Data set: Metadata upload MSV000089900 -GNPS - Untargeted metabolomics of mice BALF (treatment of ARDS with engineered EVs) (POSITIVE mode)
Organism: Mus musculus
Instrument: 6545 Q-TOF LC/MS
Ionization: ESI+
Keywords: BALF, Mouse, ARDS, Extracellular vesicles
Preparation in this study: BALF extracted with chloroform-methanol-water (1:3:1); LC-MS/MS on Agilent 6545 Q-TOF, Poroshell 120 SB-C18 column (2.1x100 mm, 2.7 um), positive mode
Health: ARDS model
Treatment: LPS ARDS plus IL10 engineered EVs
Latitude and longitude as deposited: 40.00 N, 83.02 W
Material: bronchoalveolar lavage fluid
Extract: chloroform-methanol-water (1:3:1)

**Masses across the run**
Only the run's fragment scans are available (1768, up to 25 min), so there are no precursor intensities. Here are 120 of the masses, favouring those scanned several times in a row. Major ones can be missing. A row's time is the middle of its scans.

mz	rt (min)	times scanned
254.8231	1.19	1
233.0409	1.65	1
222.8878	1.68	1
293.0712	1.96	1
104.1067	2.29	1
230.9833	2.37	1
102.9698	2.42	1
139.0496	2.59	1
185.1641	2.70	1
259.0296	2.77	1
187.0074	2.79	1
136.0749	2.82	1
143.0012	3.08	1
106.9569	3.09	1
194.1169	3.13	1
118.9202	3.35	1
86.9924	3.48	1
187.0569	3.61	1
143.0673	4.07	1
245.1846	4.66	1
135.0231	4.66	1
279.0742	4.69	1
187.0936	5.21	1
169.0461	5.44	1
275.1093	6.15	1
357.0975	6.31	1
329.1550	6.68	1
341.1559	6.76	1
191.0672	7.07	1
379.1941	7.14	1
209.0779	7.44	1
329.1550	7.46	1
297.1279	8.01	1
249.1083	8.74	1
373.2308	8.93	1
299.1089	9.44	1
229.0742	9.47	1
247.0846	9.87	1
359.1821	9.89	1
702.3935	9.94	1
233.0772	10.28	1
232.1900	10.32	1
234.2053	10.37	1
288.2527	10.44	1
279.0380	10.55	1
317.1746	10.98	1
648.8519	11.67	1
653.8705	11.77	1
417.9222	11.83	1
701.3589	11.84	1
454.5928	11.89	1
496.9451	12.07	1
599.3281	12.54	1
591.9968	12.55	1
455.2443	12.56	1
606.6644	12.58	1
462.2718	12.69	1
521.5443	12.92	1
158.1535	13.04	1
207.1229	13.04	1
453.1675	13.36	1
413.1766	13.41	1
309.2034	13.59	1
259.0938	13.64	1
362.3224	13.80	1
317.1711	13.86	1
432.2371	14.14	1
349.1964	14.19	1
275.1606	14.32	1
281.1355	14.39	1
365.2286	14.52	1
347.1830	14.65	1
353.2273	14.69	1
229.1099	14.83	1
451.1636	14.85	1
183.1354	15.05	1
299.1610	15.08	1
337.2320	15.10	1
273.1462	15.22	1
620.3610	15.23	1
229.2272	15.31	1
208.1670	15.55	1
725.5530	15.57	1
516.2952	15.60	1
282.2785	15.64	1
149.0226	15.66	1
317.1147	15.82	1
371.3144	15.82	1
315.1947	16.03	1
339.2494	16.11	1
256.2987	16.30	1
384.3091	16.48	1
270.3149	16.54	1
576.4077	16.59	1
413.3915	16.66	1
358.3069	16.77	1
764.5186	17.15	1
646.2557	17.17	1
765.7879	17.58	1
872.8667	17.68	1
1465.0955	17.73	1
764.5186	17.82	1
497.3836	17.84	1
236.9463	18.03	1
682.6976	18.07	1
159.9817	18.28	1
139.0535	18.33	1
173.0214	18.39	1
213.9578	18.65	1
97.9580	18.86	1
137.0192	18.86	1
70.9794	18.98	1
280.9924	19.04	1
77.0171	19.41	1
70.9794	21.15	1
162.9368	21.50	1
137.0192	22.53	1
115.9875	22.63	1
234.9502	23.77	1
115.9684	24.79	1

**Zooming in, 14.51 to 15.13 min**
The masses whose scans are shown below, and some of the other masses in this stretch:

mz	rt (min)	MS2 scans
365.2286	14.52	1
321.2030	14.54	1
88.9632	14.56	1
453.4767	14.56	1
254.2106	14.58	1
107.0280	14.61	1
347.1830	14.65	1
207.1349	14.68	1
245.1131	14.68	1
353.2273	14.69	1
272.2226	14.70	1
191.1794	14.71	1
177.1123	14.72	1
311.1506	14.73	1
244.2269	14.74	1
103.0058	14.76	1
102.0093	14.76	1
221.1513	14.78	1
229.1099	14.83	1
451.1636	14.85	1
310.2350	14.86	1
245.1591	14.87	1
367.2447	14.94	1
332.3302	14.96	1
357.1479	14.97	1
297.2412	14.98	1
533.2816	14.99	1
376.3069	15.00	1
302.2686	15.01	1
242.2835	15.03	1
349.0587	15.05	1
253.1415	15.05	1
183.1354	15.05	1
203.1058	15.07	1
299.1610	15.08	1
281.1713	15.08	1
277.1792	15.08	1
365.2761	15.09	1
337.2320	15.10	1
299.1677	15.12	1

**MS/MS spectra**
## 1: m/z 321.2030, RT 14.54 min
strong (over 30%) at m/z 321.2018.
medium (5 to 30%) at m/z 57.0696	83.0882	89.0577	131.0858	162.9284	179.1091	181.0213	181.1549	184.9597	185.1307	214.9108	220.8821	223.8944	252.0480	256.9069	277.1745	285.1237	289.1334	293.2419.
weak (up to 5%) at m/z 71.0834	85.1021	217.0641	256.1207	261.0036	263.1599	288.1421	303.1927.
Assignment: Precursor loses H2O to 303.1927.

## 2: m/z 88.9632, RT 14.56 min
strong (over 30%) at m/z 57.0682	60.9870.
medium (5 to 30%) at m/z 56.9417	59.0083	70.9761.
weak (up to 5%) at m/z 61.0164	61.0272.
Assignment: Likely inorganic or metal-containing ion. Estimated probability 0.80.

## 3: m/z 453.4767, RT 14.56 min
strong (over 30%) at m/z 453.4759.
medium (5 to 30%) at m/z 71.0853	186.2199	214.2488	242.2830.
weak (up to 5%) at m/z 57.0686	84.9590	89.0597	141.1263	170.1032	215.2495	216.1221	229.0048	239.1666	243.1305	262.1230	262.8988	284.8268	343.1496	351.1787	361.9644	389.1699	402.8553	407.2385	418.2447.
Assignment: Formula candidates: C29H61N2O+, score 0.19.

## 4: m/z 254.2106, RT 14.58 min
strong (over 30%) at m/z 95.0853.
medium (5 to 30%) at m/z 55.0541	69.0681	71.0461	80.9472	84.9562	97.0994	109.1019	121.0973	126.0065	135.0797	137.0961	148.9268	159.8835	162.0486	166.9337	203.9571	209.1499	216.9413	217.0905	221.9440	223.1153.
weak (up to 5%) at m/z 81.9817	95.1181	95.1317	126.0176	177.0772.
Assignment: Ion formula probably C15H28NO2+. This scan alone may not settle the call. Estimated probability 0.73.
Peak formulas, by exact mass:
55.0541 C4H7+
69.0681 C5H9+
95.0853 C7H11+
97.0994 C7H13+
109.1019 C8H13+
135.0797 C9H11O+
137.0961 C9H13O+

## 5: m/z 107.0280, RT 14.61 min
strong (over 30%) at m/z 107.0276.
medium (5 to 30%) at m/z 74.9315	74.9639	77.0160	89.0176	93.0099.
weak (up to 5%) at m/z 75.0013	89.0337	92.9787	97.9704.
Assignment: Precursor loses H2O to 89.0176, CH2O to 77.0160.

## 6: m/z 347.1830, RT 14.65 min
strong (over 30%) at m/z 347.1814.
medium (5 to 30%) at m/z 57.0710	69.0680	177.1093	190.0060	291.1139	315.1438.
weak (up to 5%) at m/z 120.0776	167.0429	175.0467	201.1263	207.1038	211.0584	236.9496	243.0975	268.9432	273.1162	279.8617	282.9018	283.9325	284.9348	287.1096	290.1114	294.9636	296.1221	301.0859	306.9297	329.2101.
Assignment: Ion formula probably C18H28NaO5+. Another ion of the same compound would help confirm this.

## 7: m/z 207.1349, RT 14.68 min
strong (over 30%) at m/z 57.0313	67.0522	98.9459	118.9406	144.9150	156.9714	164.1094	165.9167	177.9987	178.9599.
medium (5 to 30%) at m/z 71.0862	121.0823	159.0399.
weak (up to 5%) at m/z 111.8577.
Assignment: Composition C11H20NaO2+; not identified further. Another ion of the same compound would help confirm this. Some main peaks are unassigned, so the spectrum may be mixed.

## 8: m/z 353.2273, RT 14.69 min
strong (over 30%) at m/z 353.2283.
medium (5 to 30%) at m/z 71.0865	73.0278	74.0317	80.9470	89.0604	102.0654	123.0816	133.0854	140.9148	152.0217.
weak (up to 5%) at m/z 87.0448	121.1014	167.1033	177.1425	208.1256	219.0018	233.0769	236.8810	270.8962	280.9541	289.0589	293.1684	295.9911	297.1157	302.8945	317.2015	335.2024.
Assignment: Precursor loses 2 H2O to 317.2015.

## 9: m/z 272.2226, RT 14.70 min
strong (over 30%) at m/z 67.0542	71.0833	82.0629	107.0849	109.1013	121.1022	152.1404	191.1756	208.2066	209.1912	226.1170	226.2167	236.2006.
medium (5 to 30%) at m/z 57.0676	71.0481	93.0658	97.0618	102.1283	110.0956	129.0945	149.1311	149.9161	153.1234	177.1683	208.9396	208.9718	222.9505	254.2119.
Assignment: Composition C15H30NO3+; not identified further. Estimated probability 0.99.
Peak formulas, by exact mass:
67.0542 C5H7+
71.0481 C4H7O+
71.0833 C5H11+
82.0629 C5H8N+
102.1283 C6H16N+
107.0849 C8H11+
109.1013 C8H13+
110.0956 C7H12N+
121.1022 C9H13+
149.1311 C11H17+
208.2066 C14H26N+ (CH2O2 + H2O lost)
209.1912 C14H25O+ (CH5NO2 lost)
226.2167 C14H28NO+ (CH2O2 lost)
236.2006 C15H26NO+ (2 H2O lost)
254.2119 C15H28NO2+ (H2O lost)

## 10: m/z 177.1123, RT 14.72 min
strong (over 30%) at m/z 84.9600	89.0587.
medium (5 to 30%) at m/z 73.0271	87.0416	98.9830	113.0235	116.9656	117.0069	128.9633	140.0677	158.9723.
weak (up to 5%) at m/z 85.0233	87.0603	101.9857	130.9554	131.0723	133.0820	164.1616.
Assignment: Composition C8H17O4+; not identified further. This scan alone may not settle the call. Some main peaks are unassigned, so the spectrum may be mixed.

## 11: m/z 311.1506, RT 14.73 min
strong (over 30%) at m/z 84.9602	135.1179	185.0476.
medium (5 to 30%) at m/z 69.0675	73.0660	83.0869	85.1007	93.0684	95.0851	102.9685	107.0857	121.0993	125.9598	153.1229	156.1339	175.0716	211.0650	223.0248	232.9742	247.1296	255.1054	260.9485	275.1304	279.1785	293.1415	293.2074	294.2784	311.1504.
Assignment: Precursor loses C6H8O6 to 135.1179.

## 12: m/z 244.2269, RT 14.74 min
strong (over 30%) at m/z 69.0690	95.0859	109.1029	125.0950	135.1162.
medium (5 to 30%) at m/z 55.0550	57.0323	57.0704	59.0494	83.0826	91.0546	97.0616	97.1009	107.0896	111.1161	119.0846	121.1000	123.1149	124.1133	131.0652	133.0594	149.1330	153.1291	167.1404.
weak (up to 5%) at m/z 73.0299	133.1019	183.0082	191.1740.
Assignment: C14H30NO2+; most likely C14H26O2 as [M+NH4]+. No structure assigned. Estimated probability 0.77.
Peak formulas, by exact mass:
55.0550 C4H7+
57.0323 C3H5O+
57.0704 C4H9+
59.0494 C3H7O+
69.0690 C5H9+
91.0546 C7H7+
95.0859 C7H11+
97.1009 C7H13+
111.1161 C8H15+
119.0846 C9H11+
121.1000 C9H13+
123.1149 C9H15+
125.0950 C8H13O+
133.1019 C10H13+
149.1330 C11H17+
167.1404 C11H19O+

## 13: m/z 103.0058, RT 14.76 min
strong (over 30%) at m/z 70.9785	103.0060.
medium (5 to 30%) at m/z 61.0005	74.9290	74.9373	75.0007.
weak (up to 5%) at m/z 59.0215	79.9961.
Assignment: Likely inorganic or metal-containing ion. Estimated probability 0.80.

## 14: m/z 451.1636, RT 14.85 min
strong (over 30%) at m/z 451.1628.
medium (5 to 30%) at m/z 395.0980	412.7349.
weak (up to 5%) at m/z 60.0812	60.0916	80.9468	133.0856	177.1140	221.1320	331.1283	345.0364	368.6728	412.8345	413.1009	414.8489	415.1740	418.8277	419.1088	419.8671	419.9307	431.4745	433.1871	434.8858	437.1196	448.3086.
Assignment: Precursor loses C4H8 to 395.0980.

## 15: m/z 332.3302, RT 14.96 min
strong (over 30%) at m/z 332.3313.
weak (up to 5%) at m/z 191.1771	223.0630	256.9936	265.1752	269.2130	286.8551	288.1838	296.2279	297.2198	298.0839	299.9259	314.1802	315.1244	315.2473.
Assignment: Ion formula probably C23H42N+. This scan alone may not settle the call.

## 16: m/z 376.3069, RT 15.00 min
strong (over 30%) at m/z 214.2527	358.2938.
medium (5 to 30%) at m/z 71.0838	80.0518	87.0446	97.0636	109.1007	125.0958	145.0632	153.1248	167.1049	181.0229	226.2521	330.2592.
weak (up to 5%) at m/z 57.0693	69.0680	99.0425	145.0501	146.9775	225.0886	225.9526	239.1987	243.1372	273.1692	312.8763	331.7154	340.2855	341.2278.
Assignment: Ion formula probably C20H42NO5+. Estimated probability 0.78.
Peak formulas, by exact mass:
57.0693 C4H9+
69.0680 C5H9+
71.0838 C5H11+
87.0446 C4H7O2+
97.0636 C6H9O+
99.0425 C5H7O2+
109.1007 C8H13+
125.0958 C8H13O+
145.0632 C10H9O+
153.1248 C10H17O+
167.1049 C10H15O2+
214.2527 C14H32N+
226.2521 C15H32N+
330.2592 C18H36NO4+ (C2H6O lost)
340.2855 C20H38NO3+ (2 H2O lost)
358.2938 C20H40NO4+ (H2O lost)

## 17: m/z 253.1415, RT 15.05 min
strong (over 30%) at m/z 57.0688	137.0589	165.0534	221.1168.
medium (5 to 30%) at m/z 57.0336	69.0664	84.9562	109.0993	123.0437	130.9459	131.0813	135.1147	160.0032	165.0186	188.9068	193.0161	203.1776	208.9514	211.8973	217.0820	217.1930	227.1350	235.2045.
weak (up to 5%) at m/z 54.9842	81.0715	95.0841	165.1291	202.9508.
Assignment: C14H21O4+; most likely C14H20O4 as [M+H]+. No structure assigned. This scan alone may not settle the call. Estimated probability 0.86.
Peak formulas, by exact mass:
57.0336 C3H5O+
57.0688 C4H9+
95.0841 C7H11+
109.0993 C8H13+
123.0437 C7H7O2+
135.1147 C10H15+
137.0589 C8H9O2+
165.0534 C9H9O3+ (C5H12O lost)
221.1168 C13H17O3+ (CH4O lost)

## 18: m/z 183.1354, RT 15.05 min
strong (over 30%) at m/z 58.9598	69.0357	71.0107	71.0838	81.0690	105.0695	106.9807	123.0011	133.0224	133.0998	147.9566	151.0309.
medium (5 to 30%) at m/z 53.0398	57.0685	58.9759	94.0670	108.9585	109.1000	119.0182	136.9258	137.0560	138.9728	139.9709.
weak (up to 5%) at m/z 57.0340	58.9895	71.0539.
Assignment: Not annotated.

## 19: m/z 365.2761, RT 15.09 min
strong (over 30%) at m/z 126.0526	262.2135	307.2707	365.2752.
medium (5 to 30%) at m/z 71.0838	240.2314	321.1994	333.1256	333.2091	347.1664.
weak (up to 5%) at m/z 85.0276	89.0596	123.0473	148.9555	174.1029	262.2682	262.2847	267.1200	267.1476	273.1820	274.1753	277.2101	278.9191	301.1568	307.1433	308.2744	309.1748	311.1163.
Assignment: [M+Na]+ of C19H38N2O3: Lauramidopropyl betaine, CCCCCCCCCCCC(=O)NCCC[N+](C)(C)CC(=O)[O-], or an isomer much like it. Estimated probability 0.90. Class: Carboxylic acids and derivatives.
Peak formulas, by exact mass:
71.0838 C5H11+
240.2314 C15H30NO+
365.2752 C19H38N2NaO3+ (precursor)

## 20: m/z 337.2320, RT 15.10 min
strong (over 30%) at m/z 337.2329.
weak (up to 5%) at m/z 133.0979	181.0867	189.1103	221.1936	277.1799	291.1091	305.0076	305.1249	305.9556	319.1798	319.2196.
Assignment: Ion formula probably C18H34NaO4+. Another ion of the same compound would help confirm this.

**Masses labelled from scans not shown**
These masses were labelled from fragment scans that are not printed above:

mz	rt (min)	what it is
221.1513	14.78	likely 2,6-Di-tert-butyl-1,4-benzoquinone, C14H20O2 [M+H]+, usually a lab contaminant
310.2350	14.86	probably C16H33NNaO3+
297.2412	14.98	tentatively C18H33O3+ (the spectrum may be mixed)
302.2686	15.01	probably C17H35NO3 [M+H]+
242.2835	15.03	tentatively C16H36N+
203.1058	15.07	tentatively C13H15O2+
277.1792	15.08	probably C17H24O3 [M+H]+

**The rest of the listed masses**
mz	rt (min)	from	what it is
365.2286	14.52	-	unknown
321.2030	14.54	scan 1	unknown
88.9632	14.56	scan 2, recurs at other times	probably an inorganic or metal-containing ion (perhaps background, or a peak's tail)
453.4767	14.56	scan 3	unknown
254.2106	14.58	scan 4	tentatively C15H28NO2+
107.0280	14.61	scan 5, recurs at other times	unknown (perhaps background, or a peak's tail)
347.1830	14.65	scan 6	tentatively C18H28NaO5+
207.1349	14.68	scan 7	probably C11H20NaO2+ (the spectrum may be mixed)
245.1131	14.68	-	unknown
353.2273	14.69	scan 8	unknown
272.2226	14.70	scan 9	C15H30NO3+
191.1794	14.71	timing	probably [M+H-2H2O]+ of the molecule that gives 244.2269 (C14H26O2)
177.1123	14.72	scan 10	probably C8H17O4+ (the spectrum may be mixed)
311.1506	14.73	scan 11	unknown
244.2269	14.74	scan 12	probably C14H26O2 [M+NH4]+
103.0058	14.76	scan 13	probably an inorganic or metal-containing ion
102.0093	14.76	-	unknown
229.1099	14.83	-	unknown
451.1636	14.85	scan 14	unknown
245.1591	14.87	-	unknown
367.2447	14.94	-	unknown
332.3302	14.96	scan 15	tentatively C23H42N+
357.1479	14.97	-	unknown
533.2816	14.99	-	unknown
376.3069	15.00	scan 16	tentatively C20H42NO5+
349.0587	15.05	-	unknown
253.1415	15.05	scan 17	probably C14H20O4 [M+H]+
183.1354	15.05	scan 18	unknown
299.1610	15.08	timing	probably [M+Na]+ of the molecule that gives 277.1792 (C17H24O3)
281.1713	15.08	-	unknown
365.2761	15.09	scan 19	Lauramidopropyl betaine or an isomer, C19H38N2O3 [M+Na]+, usually a lab contaminant
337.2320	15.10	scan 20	tentatively C18H34NaO4+
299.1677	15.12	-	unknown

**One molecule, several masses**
- At 14.74 min, 2 masses probably come from one molecule, C14H26O2: 244.2269 [M+NH4]+ and 191.1794 [M+H-2H2O]+.
- At 15.08 min, 2 masses probably come from one molecule, C17H24O3: 277.1792 [M+H]+ and 299.1610 [M+Na]+.